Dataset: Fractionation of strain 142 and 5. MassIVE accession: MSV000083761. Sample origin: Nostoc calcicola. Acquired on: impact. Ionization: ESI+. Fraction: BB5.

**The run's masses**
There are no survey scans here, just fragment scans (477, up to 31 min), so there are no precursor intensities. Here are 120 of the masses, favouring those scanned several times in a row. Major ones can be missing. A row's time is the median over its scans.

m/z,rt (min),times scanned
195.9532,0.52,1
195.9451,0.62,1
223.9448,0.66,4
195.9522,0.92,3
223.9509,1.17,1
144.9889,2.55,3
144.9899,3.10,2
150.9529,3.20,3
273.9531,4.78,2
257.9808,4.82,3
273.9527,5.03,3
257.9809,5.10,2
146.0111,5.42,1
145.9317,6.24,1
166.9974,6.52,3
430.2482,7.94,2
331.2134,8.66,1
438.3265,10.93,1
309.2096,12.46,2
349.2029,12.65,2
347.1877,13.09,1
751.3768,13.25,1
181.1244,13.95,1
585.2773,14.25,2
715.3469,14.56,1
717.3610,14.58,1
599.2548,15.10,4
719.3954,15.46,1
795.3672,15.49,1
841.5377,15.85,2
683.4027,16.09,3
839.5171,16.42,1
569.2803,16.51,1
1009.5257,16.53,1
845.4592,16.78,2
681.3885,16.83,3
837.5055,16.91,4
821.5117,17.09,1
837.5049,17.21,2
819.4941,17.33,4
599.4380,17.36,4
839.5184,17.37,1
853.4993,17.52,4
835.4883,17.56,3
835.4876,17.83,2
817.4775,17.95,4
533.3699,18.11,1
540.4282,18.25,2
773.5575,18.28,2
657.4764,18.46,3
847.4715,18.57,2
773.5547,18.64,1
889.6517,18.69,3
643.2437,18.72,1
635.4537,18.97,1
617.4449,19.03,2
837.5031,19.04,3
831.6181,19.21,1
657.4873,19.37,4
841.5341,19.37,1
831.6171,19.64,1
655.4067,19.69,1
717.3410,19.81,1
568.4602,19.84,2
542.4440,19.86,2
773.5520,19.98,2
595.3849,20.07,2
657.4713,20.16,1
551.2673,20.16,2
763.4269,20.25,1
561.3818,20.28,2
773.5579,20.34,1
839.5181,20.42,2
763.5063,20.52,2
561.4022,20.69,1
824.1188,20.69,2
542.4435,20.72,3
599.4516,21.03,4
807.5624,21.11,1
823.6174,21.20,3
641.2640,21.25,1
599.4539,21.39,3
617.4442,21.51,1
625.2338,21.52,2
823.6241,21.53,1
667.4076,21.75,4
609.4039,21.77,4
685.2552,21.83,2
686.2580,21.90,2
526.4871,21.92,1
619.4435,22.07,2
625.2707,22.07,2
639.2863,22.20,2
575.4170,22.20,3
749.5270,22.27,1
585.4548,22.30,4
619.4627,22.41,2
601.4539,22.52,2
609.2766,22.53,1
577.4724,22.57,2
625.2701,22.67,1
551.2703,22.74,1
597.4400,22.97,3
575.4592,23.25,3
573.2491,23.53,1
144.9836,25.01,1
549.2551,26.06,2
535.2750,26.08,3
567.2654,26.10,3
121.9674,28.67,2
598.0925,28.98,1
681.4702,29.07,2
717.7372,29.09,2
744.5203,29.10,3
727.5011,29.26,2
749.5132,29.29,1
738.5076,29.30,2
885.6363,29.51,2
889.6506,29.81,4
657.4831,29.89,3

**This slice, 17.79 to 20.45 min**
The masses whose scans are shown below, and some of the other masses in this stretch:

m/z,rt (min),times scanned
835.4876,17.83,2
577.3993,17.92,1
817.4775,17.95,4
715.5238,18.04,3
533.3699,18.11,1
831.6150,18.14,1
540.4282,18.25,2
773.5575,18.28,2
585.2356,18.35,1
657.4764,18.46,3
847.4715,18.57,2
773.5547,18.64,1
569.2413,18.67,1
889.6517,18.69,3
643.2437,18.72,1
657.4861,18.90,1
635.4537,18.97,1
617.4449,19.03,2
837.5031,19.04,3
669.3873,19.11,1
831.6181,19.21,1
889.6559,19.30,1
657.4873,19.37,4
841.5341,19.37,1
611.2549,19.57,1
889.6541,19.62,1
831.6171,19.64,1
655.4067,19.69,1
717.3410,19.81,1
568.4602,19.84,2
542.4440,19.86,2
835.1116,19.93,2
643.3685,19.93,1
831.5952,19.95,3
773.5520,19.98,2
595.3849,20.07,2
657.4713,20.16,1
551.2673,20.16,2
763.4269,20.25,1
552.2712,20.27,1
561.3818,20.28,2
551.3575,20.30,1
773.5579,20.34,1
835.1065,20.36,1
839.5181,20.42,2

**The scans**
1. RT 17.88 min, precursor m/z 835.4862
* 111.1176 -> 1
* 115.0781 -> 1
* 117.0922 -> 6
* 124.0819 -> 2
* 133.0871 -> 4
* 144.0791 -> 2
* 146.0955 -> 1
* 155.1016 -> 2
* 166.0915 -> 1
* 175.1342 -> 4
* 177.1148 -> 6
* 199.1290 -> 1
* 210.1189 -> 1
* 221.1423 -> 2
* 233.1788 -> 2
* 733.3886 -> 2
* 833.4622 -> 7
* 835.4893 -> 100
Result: Fragments with one fitting formula: 111.1176 C8H15+. No confident formula. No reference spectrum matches.

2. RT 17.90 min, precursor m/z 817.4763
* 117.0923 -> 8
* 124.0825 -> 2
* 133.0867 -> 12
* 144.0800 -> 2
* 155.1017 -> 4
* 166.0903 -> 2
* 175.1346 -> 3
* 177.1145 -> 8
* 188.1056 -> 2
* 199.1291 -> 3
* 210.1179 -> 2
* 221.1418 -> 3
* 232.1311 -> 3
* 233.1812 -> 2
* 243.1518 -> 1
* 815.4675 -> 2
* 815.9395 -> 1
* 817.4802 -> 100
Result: No confident formula. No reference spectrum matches.

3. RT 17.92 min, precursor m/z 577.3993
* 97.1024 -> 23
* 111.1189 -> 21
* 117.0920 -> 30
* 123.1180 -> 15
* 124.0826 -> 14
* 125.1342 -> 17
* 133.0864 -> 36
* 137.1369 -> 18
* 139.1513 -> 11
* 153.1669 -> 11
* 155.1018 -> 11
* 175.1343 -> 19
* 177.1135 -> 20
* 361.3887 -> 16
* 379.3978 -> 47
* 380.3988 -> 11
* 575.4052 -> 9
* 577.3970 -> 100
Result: Fragments with one fitting formula: 125.1342 C9H17+, 111.1189 C8H15+, 97.1024 C7H13+. Candidate ion formulas, none certain: C30H57O10+, score 0.15. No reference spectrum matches.

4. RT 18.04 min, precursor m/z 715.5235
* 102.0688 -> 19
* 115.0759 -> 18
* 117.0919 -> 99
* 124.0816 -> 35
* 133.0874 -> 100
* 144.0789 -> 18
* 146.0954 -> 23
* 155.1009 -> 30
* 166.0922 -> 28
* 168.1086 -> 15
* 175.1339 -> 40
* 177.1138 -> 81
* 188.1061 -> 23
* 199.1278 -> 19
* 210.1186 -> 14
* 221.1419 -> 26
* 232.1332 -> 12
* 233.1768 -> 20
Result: C36H75O13+; most likely C36H74O13 as [M+H]+. No structure assigned.
Annotated peaks: 115.0759 C6H11O2+; 117.0919 C6H13O2+

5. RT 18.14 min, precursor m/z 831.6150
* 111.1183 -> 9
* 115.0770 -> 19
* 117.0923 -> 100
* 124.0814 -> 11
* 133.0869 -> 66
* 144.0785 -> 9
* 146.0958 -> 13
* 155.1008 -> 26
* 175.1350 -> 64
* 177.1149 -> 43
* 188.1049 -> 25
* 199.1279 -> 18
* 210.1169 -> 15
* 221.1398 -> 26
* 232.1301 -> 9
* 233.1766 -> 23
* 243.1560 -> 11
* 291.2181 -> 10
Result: C42H87O15+; most likely C42H86O15 as [M+H]+. No structure assigned.
Chance of each structure for C42H86O15 [M+H]+: CC(O)COC(C)COC(C)COC(C)COC(C)COC(C)COC(C)COC(C)COC(C)COC(C)COC(C)COC(C)COC(C)COC(C)CO, p=13%; not listed, p=87%
Annotated peaks: 111.1183 C8H15+; 115.0770 C6H11O2+; 117.0923 C6H13O2+; 291.2181 C15H31O5+

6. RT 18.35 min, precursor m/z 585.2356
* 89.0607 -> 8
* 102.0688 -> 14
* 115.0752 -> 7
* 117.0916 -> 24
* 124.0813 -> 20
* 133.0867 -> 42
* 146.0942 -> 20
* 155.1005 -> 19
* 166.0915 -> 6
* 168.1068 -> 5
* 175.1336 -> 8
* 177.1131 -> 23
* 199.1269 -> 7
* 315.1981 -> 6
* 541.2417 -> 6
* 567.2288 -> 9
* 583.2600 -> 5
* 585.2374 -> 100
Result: Precursor loses H2O to 567.2288. Fragments with one fitting formula: 89.0607 C4H9O2+. No confident formula. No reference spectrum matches.

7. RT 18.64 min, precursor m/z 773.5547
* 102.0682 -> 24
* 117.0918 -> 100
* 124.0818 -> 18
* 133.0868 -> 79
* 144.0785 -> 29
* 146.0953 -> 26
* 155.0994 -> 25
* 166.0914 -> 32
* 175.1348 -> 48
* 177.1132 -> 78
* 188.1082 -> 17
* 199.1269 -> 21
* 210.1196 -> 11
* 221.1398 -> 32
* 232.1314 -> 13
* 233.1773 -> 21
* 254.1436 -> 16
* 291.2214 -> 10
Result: No confident formula. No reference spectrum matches.

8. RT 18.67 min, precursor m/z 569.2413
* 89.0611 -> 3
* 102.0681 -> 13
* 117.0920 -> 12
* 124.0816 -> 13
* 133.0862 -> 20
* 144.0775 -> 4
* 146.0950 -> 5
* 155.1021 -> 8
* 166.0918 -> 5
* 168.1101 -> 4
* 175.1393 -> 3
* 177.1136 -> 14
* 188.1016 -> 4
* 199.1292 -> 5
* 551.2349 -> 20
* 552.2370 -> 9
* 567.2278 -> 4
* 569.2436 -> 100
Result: Precursor loses H2O to 551.2349. Fragments with one fitting formula: 89.0611 C4H9O2+. No confident formula. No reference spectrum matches.

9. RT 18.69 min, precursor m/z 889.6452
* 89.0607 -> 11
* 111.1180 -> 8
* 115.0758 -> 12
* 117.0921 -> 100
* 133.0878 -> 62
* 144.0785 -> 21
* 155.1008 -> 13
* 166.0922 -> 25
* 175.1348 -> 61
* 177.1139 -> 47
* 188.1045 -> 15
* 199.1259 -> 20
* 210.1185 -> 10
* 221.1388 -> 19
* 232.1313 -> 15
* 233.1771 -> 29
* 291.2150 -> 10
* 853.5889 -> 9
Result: C45H93O16+; most likely C45H92O16 as [M+H]+. No structure assigned. This scan alone may not settle the call.
Chance of each structure for C45H92O16 [M+H]+: CC(O)COC(C)COC(C)COC(C)COC(C)COC(C)COC(C)COC(C)COC(C)COC(C)COC(C)COC(C)COC(C)COC(C)COC(C)CO, p=29%; not listed, p=71%
Annotated peaks: 89.0607 C4H9O2+; 111.1180 C8H15+; 115.0758 C6H11O2+; 117.0921 C6H13O2+; 291.2150 C22H27+

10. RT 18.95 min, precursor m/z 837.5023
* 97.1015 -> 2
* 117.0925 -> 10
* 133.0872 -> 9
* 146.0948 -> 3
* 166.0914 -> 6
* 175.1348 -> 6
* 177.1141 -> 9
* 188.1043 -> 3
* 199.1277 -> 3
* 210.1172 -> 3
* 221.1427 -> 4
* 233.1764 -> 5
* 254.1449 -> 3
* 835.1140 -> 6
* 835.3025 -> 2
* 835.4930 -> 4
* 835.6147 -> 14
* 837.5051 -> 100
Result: Fragments with one fitting formula: 97.1015 C7H13+. No confident formula. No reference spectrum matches.

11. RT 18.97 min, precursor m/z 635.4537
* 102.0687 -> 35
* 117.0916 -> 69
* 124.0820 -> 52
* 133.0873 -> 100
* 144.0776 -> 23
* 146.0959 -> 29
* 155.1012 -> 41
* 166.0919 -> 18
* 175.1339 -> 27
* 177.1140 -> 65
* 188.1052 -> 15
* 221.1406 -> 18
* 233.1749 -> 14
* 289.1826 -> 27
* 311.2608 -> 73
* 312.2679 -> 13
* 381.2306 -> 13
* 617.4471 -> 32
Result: Precursor loses H2O to 617.4471. No confident formula. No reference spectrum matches.

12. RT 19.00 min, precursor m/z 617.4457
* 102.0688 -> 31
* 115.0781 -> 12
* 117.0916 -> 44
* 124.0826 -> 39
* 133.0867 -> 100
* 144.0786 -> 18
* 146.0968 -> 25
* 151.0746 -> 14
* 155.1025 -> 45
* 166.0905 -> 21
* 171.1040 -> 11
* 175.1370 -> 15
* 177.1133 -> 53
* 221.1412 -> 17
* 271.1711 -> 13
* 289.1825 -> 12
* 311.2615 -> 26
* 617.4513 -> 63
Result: Fragments with one fitting formula: 115.0781 C6H11O2+. No confident formula. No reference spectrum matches.

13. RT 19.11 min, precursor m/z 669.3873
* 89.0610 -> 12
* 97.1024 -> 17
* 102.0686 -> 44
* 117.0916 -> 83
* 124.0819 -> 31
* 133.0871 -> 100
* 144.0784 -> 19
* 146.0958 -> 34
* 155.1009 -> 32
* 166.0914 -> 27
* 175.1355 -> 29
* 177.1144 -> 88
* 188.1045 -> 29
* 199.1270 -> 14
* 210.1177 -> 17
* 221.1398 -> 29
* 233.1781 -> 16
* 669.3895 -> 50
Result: Fragments with one fitting formula: 97.1024 C7H13+, 89.0610 C4H9O2+. No confident formula. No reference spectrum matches.

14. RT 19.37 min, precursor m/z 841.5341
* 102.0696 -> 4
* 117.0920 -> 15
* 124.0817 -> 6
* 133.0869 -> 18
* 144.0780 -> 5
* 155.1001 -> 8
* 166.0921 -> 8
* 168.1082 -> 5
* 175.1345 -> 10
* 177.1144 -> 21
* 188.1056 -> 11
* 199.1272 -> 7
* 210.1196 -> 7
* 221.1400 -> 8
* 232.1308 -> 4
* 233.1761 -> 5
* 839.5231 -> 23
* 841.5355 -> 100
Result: No confident formula. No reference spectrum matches.

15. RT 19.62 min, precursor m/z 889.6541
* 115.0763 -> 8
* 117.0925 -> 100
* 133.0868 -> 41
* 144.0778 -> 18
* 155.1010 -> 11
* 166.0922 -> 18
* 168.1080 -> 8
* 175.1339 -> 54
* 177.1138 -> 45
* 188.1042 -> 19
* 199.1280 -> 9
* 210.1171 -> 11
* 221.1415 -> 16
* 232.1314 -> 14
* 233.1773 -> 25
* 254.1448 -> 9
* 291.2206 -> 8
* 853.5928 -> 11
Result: C45H93O16+; most likely C45H92O16 as [M+H]+. No structure assigned.
Chance of each structure for C45H92O16 [M+H]+: CC(O)COC(C)COC(C)COC(C)COC(C)COC(C)COC(C)COC(C)COC(C)COC(C)COC(C)COC(C)COC(C)COC(C)COC(C)CO, p=36%; not listed, p=64%
Annotated peaks: 115.0763 C6H11O2+; 117.0925 C6H13O2+; 291.2206 C15H31O5+

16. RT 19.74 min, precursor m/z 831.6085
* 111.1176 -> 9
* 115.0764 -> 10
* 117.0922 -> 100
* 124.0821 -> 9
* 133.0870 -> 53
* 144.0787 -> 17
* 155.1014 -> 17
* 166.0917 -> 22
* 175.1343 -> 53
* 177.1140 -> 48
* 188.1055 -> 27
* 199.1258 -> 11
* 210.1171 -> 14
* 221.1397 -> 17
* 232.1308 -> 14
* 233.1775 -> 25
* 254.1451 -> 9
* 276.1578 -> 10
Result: C42H87O15+; most likely C42H86O15 as [M+H]+. No structure assigned. Class: Organooxygen compounds.
Chance of each structure for C42H86O15 [M+H]+: CC(O)COC(C)COC(C)COC(C)COC(C)COC(C)COC(C)COC(C)COC(C)COC(C)COC(C)COC(C)COC(C)COC(C)CO, p=13%; not listed, p=87%
Annotated peaks: 111.1176 C8H15+; 115.0764 C6H11O2+; 117.0922 C6H13O2+

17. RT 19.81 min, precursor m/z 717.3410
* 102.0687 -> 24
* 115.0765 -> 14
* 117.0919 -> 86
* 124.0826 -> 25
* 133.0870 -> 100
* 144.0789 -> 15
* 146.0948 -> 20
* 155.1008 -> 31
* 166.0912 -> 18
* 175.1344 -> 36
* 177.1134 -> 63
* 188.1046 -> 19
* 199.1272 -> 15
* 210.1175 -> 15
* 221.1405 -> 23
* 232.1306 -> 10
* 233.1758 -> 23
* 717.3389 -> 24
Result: No confident formula. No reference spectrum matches.

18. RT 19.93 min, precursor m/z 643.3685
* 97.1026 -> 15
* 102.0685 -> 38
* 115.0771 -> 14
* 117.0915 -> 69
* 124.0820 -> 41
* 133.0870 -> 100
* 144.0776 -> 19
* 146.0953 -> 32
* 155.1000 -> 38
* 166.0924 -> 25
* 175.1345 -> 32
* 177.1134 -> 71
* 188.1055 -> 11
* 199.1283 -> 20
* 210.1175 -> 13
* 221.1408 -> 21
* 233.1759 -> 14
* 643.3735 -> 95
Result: Fragments with one fitting formula: 97.1026 C7H13+. No confident formula. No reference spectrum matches.

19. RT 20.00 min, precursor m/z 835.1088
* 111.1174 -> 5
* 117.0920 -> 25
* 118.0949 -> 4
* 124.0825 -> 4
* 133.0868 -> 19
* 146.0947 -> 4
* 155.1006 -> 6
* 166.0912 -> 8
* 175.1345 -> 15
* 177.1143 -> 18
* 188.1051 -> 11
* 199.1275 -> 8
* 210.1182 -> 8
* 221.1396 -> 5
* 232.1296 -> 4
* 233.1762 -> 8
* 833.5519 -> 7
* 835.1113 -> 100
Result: Fragments with one fitting formula: 111.1174 C8H15+. No confident formula. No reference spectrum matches.

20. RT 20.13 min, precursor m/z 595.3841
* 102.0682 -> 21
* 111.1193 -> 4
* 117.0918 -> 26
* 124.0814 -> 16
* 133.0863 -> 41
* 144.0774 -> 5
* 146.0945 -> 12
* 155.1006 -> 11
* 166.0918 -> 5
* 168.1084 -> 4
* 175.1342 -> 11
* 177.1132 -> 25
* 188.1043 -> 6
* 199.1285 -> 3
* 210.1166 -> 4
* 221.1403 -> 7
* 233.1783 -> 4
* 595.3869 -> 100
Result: Fragments with one fitting formula: 111.1193 C8H15+. No confident formula. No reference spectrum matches.

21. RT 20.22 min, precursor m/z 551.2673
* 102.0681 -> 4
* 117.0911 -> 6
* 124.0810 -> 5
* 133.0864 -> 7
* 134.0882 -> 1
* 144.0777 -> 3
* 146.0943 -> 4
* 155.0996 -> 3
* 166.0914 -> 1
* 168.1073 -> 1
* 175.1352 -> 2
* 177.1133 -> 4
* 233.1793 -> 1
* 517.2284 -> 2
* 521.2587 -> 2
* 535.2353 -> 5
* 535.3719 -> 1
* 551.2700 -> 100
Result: Precursor loses CH2O to 521.2587. No confident formula. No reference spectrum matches.

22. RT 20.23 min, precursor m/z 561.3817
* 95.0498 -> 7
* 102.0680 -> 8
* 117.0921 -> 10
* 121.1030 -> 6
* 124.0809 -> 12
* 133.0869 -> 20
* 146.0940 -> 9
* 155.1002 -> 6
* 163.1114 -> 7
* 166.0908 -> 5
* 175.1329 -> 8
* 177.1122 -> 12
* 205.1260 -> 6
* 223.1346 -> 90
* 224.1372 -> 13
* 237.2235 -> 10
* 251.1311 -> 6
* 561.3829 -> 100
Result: Fragments with one fitting formula: 121.1030 C9H13+. No confident formula. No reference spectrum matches.

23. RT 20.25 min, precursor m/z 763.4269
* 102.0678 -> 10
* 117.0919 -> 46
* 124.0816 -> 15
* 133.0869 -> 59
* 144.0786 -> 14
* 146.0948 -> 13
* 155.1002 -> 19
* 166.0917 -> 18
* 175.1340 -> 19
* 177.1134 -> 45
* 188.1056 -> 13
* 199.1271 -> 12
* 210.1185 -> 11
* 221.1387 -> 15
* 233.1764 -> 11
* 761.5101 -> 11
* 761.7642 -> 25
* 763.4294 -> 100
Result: No confident formula. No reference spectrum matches.

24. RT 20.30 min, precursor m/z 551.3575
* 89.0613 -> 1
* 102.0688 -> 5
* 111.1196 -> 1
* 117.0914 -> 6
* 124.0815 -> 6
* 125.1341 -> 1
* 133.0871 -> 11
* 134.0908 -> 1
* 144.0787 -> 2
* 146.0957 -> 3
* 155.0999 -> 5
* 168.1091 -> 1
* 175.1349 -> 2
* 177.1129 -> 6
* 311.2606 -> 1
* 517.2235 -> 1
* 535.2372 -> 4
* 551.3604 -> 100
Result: C29H52NaO8+; most likely C29H52O8 as [M+Na]+. No structure assigned. This ion alone may not settle the call.
Annotated peaks: 117.0914 C6H13O2+; 125.1341 C9H17+; 551.3604 C29H52NaO8+ (precursor)

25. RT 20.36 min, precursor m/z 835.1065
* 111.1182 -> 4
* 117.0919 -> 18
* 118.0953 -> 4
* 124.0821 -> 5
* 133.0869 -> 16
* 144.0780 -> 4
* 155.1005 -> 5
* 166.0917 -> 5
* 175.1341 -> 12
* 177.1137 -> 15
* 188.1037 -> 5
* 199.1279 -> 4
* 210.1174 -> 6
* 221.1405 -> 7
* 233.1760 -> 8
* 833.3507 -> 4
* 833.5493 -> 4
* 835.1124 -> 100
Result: Fragments with one fitting formula: 111.1182 C8H15+. No confident formula. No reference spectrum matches.

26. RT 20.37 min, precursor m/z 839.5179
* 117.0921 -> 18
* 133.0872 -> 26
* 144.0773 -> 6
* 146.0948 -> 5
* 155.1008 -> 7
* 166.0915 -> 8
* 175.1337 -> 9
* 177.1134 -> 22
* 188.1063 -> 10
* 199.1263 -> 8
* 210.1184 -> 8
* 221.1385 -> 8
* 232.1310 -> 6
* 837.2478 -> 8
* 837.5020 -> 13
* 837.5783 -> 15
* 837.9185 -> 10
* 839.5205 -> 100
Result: No confident formula. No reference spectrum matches.

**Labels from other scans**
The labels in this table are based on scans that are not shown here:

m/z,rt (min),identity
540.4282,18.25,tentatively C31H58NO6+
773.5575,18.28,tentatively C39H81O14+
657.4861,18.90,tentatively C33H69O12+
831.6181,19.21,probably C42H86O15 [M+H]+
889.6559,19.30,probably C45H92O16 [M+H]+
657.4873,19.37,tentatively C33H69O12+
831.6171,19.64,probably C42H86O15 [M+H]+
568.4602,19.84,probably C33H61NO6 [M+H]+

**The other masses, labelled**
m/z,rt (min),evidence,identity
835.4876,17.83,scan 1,no label
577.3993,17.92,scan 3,no label
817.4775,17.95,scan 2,no label
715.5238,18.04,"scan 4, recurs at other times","probably C36H74O13 [M+H]+ (perhaps background, or a peak's tail)"
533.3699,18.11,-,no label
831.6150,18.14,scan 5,probably C42H86O15 [M+H]+
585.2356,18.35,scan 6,no label
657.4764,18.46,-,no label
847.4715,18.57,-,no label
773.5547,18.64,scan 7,no label
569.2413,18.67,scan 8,no label
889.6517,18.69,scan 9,probably C45H92O16 [M+H]+
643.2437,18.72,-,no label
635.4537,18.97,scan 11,no label
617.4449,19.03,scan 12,no label
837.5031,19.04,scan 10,no label
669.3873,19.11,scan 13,no label
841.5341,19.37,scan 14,no label
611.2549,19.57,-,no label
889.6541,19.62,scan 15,probably C45H92O16 [M+H]+
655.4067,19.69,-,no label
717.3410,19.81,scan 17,no label
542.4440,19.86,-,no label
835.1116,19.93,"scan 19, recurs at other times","no label (perhaps background, or a peak's tail)"
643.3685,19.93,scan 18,no label
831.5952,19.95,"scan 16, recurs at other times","probably C42H86O15 [M+H]+ (perhaps background, or a peak's tail)"
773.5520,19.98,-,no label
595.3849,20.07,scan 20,no label
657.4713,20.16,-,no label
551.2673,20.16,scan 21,no label
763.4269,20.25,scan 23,no label
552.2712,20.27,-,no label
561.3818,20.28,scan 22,no label
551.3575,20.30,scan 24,probably C29H52O8 [M+Na]+
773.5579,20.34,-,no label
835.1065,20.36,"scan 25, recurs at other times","no label (perhaps background, or a peak's tail)"
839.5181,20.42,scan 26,no label